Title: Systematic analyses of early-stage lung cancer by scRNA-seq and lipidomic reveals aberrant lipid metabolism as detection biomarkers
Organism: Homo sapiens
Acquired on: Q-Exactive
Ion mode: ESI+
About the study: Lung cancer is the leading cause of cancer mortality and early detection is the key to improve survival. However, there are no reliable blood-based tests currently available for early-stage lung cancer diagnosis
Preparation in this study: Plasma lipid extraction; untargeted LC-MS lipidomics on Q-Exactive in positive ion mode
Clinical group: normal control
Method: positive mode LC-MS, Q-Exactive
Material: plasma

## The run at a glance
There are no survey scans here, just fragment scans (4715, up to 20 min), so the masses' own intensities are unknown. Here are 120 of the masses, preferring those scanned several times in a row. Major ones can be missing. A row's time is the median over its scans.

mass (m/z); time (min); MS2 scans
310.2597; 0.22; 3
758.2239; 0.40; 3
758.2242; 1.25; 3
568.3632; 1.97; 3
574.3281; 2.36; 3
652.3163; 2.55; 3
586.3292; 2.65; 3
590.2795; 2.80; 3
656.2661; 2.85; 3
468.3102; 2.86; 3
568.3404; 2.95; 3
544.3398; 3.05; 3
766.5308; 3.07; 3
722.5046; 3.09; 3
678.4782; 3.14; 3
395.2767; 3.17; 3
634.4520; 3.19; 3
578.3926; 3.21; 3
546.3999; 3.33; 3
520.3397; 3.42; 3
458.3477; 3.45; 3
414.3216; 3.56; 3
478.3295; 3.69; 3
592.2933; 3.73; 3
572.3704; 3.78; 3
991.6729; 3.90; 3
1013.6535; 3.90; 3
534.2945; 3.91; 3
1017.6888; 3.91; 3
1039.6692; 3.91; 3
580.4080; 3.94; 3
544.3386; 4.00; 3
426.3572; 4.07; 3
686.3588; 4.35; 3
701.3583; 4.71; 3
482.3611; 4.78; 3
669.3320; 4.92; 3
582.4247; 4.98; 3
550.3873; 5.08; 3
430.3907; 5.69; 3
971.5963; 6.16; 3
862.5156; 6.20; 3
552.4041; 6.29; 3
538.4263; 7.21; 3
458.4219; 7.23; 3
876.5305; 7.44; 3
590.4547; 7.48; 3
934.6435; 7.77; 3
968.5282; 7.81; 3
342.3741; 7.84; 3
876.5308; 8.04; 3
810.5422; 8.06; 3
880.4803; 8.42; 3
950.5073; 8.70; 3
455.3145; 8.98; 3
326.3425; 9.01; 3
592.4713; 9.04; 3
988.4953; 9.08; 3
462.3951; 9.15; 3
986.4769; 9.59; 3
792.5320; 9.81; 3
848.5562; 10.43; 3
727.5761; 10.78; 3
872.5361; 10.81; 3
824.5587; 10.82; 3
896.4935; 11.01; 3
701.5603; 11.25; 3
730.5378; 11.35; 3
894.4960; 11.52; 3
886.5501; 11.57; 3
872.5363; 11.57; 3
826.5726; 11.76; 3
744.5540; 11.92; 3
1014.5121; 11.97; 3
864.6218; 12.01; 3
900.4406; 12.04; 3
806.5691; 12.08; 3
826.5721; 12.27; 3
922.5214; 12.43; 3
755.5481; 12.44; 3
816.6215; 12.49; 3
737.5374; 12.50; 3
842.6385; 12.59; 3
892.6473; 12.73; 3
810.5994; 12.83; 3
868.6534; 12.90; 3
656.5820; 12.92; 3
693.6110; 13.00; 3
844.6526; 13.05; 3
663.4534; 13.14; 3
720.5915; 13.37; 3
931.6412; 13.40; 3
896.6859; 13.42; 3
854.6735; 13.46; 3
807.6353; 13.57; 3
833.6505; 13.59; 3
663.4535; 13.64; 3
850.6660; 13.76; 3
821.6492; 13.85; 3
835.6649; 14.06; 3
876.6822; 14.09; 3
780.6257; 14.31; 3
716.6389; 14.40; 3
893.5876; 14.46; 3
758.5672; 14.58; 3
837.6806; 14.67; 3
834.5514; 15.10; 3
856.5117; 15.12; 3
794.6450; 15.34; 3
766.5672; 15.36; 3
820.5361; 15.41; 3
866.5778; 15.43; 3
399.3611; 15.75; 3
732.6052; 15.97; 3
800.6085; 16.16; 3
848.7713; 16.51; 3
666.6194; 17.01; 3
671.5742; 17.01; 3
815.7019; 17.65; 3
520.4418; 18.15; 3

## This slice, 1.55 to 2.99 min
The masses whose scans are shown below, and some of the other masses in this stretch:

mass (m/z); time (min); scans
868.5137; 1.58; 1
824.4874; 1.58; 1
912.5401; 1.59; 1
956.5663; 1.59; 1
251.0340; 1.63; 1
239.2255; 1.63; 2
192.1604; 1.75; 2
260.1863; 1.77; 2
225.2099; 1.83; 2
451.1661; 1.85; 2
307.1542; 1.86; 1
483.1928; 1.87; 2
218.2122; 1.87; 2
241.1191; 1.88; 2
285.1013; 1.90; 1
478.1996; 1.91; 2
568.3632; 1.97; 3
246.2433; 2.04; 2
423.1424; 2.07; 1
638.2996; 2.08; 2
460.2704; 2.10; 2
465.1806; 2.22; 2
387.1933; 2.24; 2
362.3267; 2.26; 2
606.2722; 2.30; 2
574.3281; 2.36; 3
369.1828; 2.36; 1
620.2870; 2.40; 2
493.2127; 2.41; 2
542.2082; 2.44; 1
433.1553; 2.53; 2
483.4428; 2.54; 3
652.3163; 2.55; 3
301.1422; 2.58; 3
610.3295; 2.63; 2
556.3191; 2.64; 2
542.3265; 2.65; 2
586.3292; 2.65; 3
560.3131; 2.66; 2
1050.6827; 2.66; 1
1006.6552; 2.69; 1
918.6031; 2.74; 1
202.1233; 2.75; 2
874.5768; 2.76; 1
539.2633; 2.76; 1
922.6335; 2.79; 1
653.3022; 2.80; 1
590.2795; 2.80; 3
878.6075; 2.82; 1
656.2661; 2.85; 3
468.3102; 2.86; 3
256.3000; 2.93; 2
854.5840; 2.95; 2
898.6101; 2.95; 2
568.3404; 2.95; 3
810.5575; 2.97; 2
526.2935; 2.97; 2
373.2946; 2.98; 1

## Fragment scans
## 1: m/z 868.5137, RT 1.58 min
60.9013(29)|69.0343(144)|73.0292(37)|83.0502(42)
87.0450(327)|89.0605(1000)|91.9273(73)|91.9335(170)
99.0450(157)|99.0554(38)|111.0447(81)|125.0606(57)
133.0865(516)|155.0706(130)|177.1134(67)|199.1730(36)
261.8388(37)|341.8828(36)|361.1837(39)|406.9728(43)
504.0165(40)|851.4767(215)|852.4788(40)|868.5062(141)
Fragments with one fitting formula: 89.0605 C4H9O2+, 87.0450 C4H7O2+. Commonly read as 89.0605 (polyethylene glycol unit), though other structures fit.

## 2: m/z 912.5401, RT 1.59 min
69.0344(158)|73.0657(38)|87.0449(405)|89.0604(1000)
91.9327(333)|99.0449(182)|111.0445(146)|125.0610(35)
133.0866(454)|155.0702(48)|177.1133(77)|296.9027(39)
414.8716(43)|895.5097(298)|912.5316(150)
Fragments with one fitting formula: 89.0604 C4H9O2+, 87.0449 C4H7O2+. Commonly read as 89.0604 (polyethylene glycol unit), though other structures fit.

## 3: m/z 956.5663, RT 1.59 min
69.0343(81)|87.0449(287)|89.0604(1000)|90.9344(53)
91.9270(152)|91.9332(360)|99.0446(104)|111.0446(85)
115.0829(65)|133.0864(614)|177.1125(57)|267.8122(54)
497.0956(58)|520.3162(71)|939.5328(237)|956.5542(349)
Ion formula probably C42H86NO22+. Estimated probability 0.56.
Candidates for C42H82O22 [M+NH4]+, with the chance of each:
  OCCOCCOCCOCCOCCOCCOCCOCCOCCOC1COC2C(OCCOCCOCCOCCOCCOCCOCCOCCOCCO)COC12 (in silico), p=0.11
  other, p=0.89

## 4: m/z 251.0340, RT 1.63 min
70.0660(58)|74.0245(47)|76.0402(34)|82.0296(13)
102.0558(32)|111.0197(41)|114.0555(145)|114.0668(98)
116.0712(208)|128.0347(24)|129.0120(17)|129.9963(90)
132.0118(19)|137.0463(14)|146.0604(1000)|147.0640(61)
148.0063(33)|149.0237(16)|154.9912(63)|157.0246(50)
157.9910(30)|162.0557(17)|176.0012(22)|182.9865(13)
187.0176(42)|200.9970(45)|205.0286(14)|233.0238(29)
Composition C7H11N2O6S+; not identified further. This scan alone may not settle the call. Much of the strong signal is not assigned to this ion.

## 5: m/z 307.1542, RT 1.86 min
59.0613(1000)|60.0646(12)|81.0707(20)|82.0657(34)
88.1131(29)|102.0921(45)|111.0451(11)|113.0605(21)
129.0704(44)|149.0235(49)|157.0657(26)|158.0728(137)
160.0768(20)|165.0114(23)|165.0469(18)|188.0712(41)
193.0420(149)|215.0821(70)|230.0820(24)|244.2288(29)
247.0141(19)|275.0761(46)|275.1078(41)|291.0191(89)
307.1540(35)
Ion formula probably C15H24NaO5+. Another ion of the same compound would help confirm this. Much of the strong signal is not assigned to this ion.

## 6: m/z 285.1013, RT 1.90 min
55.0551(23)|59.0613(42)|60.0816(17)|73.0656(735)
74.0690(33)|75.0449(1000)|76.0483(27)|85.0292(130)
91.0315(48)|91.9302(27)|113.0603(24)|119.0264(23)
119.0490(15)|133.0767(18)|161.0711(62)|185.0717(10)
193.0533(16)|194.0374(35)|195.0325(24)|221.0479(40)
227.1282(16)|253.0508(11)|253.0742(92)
Fragments with one fitting formula: 85.0292 C4H5O2+, 75.0449 C3H7O2+.

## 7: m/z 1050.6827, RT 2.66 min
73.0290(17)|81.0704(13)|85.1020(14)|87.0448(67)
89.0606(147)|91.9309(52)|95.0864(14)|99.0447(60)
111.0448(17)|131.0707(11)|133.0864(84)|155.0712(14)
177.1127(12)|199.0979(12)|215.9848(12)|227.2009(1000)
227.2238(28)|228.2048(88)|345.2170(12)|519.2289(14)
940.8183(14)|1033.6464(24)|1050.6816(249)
Fragments with one fitting formula: 89.0606 C4H9O2+, 87.0448 C4H7O2+.

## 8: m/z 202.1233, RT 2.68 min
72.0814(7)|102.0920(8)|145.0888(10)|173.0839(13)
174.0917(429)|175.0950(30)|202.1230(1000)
Mass differences fit C2H4 to 174.0917. [M+H]+ of C13H15NO; best candidate, uncertain: 6-ethoxy-2,4-dimethylquinoline, CCOc1ccc2nc(C)cc(C)c2c1. Estimated probability 0.66.
Candidates for C13H15NO [M+H]+, with the chance of each:
  6-ethoxy-2,4-dimethylquinoline, CCOc1ccc2nc(C)cc(C)c2c1, p=0.66
  other, p=0.34

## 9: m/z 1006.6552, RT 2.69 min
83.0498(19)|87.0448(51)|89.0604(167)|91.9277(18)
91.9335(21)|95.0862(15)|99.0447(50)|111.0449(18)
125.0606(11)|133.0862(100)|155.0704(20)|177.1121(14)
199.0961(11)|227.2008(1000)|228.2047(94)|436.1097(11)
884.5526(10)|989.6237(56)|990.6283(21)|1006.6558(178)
Fragments with one fitting formula: 89.0604 C4H9O2+, 87.0448 C4H7O2+. Commonly read as 89.0604 (polyethylene glycol unit), though other structures fit.

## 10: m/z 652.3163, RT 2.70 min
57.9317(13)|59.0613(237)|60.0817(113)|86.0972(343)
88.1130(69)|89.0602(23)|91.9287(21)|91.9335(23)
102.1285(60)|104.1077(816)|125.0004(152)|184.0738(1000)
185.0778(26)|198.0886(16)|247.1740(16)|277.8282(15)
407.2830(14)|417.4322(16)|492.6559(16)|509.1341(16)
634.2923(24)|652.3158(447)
Fragments with one fitting formula: 104.1077 C5H14NO+, 88.1130 C5H14N+, 86.0972 C5H12N+, 60.0817 C3H10N+, 59.0613 C2H7N2+. Commonly read as 104.1077 (choline), though other structures fit.

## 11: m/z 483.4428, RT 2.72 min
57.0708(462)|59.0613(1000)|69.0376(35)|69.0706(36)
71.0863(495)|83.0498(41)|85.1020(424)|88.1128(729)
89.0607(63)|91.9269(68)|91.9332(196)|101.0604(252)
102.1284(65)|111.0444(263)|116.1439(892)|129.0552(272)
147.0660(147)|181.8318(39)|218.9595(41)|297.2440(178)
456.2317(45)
Composition C30H59O4+; not identified further. This scan alone may not settle the call. Much of the strong signal is not assigned to this ion.

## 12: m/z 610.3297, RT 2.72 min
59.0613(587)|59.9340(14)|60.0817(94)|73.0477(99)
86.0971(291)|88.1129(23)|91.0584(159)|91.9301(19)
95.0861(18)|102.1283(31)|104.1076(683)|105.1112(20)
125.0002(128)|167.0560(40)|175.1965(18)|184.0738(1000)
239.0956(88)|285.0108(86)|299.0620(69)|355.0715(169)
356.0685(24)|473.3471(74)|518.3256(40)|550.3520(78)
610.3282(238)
Fragments with one fitting formula: 104.1076 C5H14NO+, 86.0971 C5H12N+, 60.0817 C3H10N+, 59.0613 C2H7N2+. Commonly read as 104.1076 (choline), though other structures fit.

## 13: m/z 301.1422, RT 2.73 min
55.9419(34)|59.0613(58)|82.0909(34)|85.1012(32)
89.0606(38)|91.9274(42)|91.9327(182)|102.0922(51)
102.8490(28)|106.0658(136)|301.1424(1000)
Fragments with one fitting formula: 106.0658 C7H8N+, 89.0606 C4H9O2+, 85.1012 C6H13+, 59.0613 C2H7N2+. Commonly read as 89.0606 (polyethylene glycol unit), though other structures fit.

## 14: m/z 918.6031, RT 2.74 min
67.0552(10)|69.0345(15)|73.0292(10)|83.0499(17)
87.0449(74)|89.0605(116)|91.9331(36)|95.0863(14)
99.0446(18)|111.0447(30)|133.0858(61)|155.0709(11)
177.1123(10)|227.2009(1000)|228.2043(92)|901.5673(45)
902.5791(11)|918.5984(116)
Ion formula probably C44H88NO18+. Estimated probability 0.61.

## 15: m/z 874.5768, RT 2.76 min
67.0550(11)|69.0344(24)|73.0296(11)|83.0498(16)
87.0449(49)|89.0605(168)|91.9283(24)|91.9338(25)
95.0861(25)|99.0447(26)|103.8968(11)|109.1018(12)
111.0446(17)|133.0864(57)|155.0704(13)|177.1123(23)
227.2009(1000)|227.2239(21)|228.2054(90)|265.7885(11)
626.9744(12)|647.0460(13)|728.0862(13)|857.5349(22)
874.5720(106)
Ion formula probably C42H84NO17+. Estimated probability 0.66.

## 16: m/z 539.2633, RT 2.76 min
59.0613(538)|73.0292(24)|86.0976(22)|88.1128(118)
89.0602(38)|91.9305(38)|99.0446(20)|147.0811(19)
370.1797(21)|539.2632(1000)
Composition C29H40NaO8+; not identified further. Another ion of the same compound would help confirm this.

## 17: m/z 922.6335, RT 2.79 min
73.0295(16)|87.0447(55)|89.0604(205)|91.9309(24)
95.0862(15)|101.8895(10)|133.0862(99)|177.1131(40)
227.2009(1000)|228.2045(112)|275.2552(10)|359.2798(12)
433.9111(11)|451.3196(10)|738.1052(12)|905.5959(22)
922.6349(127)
[M+NH4]+ of C44H88O18; a weak lead is CCCCCCCCCCCC(=O)OCCOCCOCCOCCOCCOCCOCCOCCOCCOCCOCCOCCOCCOCCOCCOCCO or something close to it. Estimated probability 0.53.

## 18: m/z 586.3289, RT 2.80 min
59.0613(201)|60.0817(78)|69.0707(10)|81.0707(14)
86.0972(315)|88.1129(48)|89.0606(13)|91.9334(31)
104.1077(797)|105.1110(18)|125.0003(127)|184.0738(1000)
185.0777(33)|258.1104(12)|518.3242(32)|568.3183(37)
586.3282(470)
Fragments with one fitting formula: 104.1077 C5H14NO+, 86.0972 C5H12N+, 60.0817 C3H10N+, 59.0613 C2H7N2+. Commonly read as 104.1077 (choline), though other structures fit.

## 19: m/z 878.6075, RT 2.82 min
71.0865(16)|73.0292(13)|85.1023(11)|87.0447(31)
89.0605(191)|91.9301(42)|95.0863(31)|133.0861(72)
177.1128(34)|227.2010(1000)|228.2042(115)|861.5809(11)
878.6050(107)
Likely CCCCCCCCCCCC(=O)OCCOCCOCCOCCOCCOCCOCCOCCOCCOCCOCCOCCOCCOCCOCCO or a close isomer (C42H84O17, [M+NH4]+). Estimated probability 0.75. Likely class: Fatty Acyls.

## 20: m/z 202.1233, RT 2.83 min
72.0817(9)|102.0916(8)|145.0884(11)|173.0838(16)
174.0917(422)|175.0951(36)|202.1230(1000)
Mass differences fit C2H4 to 174.0917. [M+H]+ of C13H15NO; best candidate, uncertain: 6-ethoxy-2,4-dimethylquinoline, CCOc1ccc2nc(C)cc(C)c2c1. Estimated probability 0.66.
Candidates for C13H15NO [M+H]+, with the chance of each:
  6-ethoxy-2,4-dimethylquinoline, CCOc1ccc2nc(C)cc(C)c2c1, p=0.66
  other, p=0.34

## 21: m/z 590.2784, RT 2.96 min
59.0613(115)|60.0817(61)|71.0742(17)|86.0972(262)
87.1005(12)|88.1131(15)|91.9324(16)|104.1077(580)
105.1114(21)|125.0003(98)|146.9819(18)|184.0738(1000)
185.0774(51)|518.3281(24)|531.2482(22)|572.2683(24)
Fragments with one fitting formula: 104.1077 C5H14NO+, 86.0972 C5H12N+, 60.0817 C3H10N+, 59.0613 C2H7N2+. Commonly read as 104.1077 (choline), though other structures fit.

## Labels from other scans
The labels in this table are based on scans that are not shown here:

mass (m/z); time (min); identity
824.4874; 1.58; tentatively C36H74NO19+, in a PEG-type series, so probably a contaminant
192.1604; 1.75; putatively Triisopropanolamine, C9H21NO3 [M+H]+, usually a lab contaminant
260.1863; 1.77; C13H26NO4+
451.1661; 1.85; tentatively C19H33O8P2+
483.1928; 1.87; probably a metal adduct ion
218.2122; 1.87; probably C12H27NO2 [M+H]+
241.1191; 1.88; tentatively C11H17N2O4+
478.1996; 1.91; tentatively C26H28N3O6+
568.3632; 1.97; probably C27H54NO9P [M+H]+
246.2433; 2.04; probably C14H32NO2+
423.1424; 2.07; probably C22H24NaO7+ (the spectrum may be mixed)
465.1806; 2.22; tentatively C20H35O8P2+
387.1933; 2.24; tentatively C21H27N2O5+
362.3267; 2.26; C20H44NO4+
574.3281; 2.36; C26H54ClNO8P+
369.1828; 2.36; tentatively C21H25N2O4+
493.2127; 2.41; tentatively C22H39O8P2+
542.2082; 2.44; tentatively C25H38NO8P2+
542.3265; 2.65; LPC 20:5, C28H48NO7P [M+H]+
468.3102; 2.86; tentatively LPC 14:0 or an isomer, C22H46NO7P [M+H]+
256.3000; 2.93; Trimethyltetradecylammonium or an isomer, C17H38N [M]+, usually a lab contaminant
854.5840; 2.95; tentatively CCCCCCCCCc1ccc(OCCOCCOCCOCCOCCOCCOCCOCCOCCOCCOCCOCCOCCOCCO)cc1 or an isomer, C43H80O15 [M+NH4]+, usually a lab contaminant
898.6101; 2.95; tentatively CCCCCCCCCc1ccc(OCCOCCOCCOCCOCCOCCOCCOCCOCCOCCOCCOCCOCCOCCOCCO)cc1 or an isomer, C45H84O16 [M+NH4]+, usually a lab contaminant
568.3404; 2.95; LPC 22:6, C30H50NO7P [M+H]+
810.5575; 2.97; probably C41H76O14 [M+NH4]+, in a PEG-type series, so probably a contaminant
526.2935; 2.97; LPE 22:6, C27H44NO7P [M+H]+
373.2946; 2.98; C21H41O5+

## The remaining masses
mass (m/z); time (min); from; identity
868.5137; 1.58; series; probably an ethoxylated polymer, one of a series with steps of C2H4O
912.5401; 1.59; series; probably an ethoxylated polymer, one of a series with steps of C2H4O
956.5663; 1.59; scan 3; tentatively C42H86NO22+, in a PEG-type series, so probably a contaminant
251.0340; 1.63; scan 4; probably C7H11N2O6S+ (the spectrum may be mixed)
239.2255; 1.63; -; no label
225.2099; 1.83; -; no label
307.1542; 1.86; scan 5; tentatively C15H24NaO5+ (the spectrum may be mixed)
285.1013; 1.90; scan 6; no label
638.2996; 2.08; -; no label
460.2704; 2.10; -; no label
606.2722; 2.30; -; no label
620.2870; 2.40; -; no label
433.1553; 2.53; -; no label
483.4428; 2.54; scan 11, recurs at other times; probably C30H59O4+ (the spectrum may be mixed) (perhaps background, or a peak's tail)
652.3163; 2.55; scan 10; no label
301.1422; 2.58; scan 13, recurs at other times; no label (perhaps background, or a peak's tail)
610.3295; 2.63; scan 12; no label
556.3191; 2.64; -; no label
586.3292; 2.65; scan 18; no label
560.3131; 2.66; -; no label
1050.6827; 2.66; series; probably an ethoxylated polymer, one of a series with steps of C2H4O
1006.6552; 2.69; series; probably an ethoxylated polymer, one of a series with steps of C2H4O
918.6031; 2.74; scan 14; tentatively C44H88NO18+, in a PEG-type series, so probably a contaminant
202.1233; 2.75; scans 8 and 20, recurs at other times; tentatively 6-ethoxy-2,4-dimethylquinoline, C13H15NO [M+H]+ (perhaps background, or a peak's tail)
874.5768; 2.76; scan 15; tentatively C42H84NO17+, in a PEG-type series, so probably a contaminant
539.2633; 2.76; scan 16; probably C29H40NaO8+
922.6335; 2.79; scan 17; tentatively CCCCCCCCCCCC(=O)OCCOCCOCCOCCOCCOCCOCCOCCOCCOCCOCCOCCOCCOCCOCCOCCO or an isomer, C44H88O18 [M+NH4]+, usually a lab contaminant
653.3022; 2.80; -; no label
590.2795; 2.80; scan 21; no label
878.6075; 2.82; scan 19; likely CCCCCCCCCCCC(=O)OCCOCCOCCOCCOCCOCCOCCOCCOCCOCCOCCOCCOCCOCCOCCO or an isomer, C42H84O17 [M+NH4]+, usually a lab contaminant
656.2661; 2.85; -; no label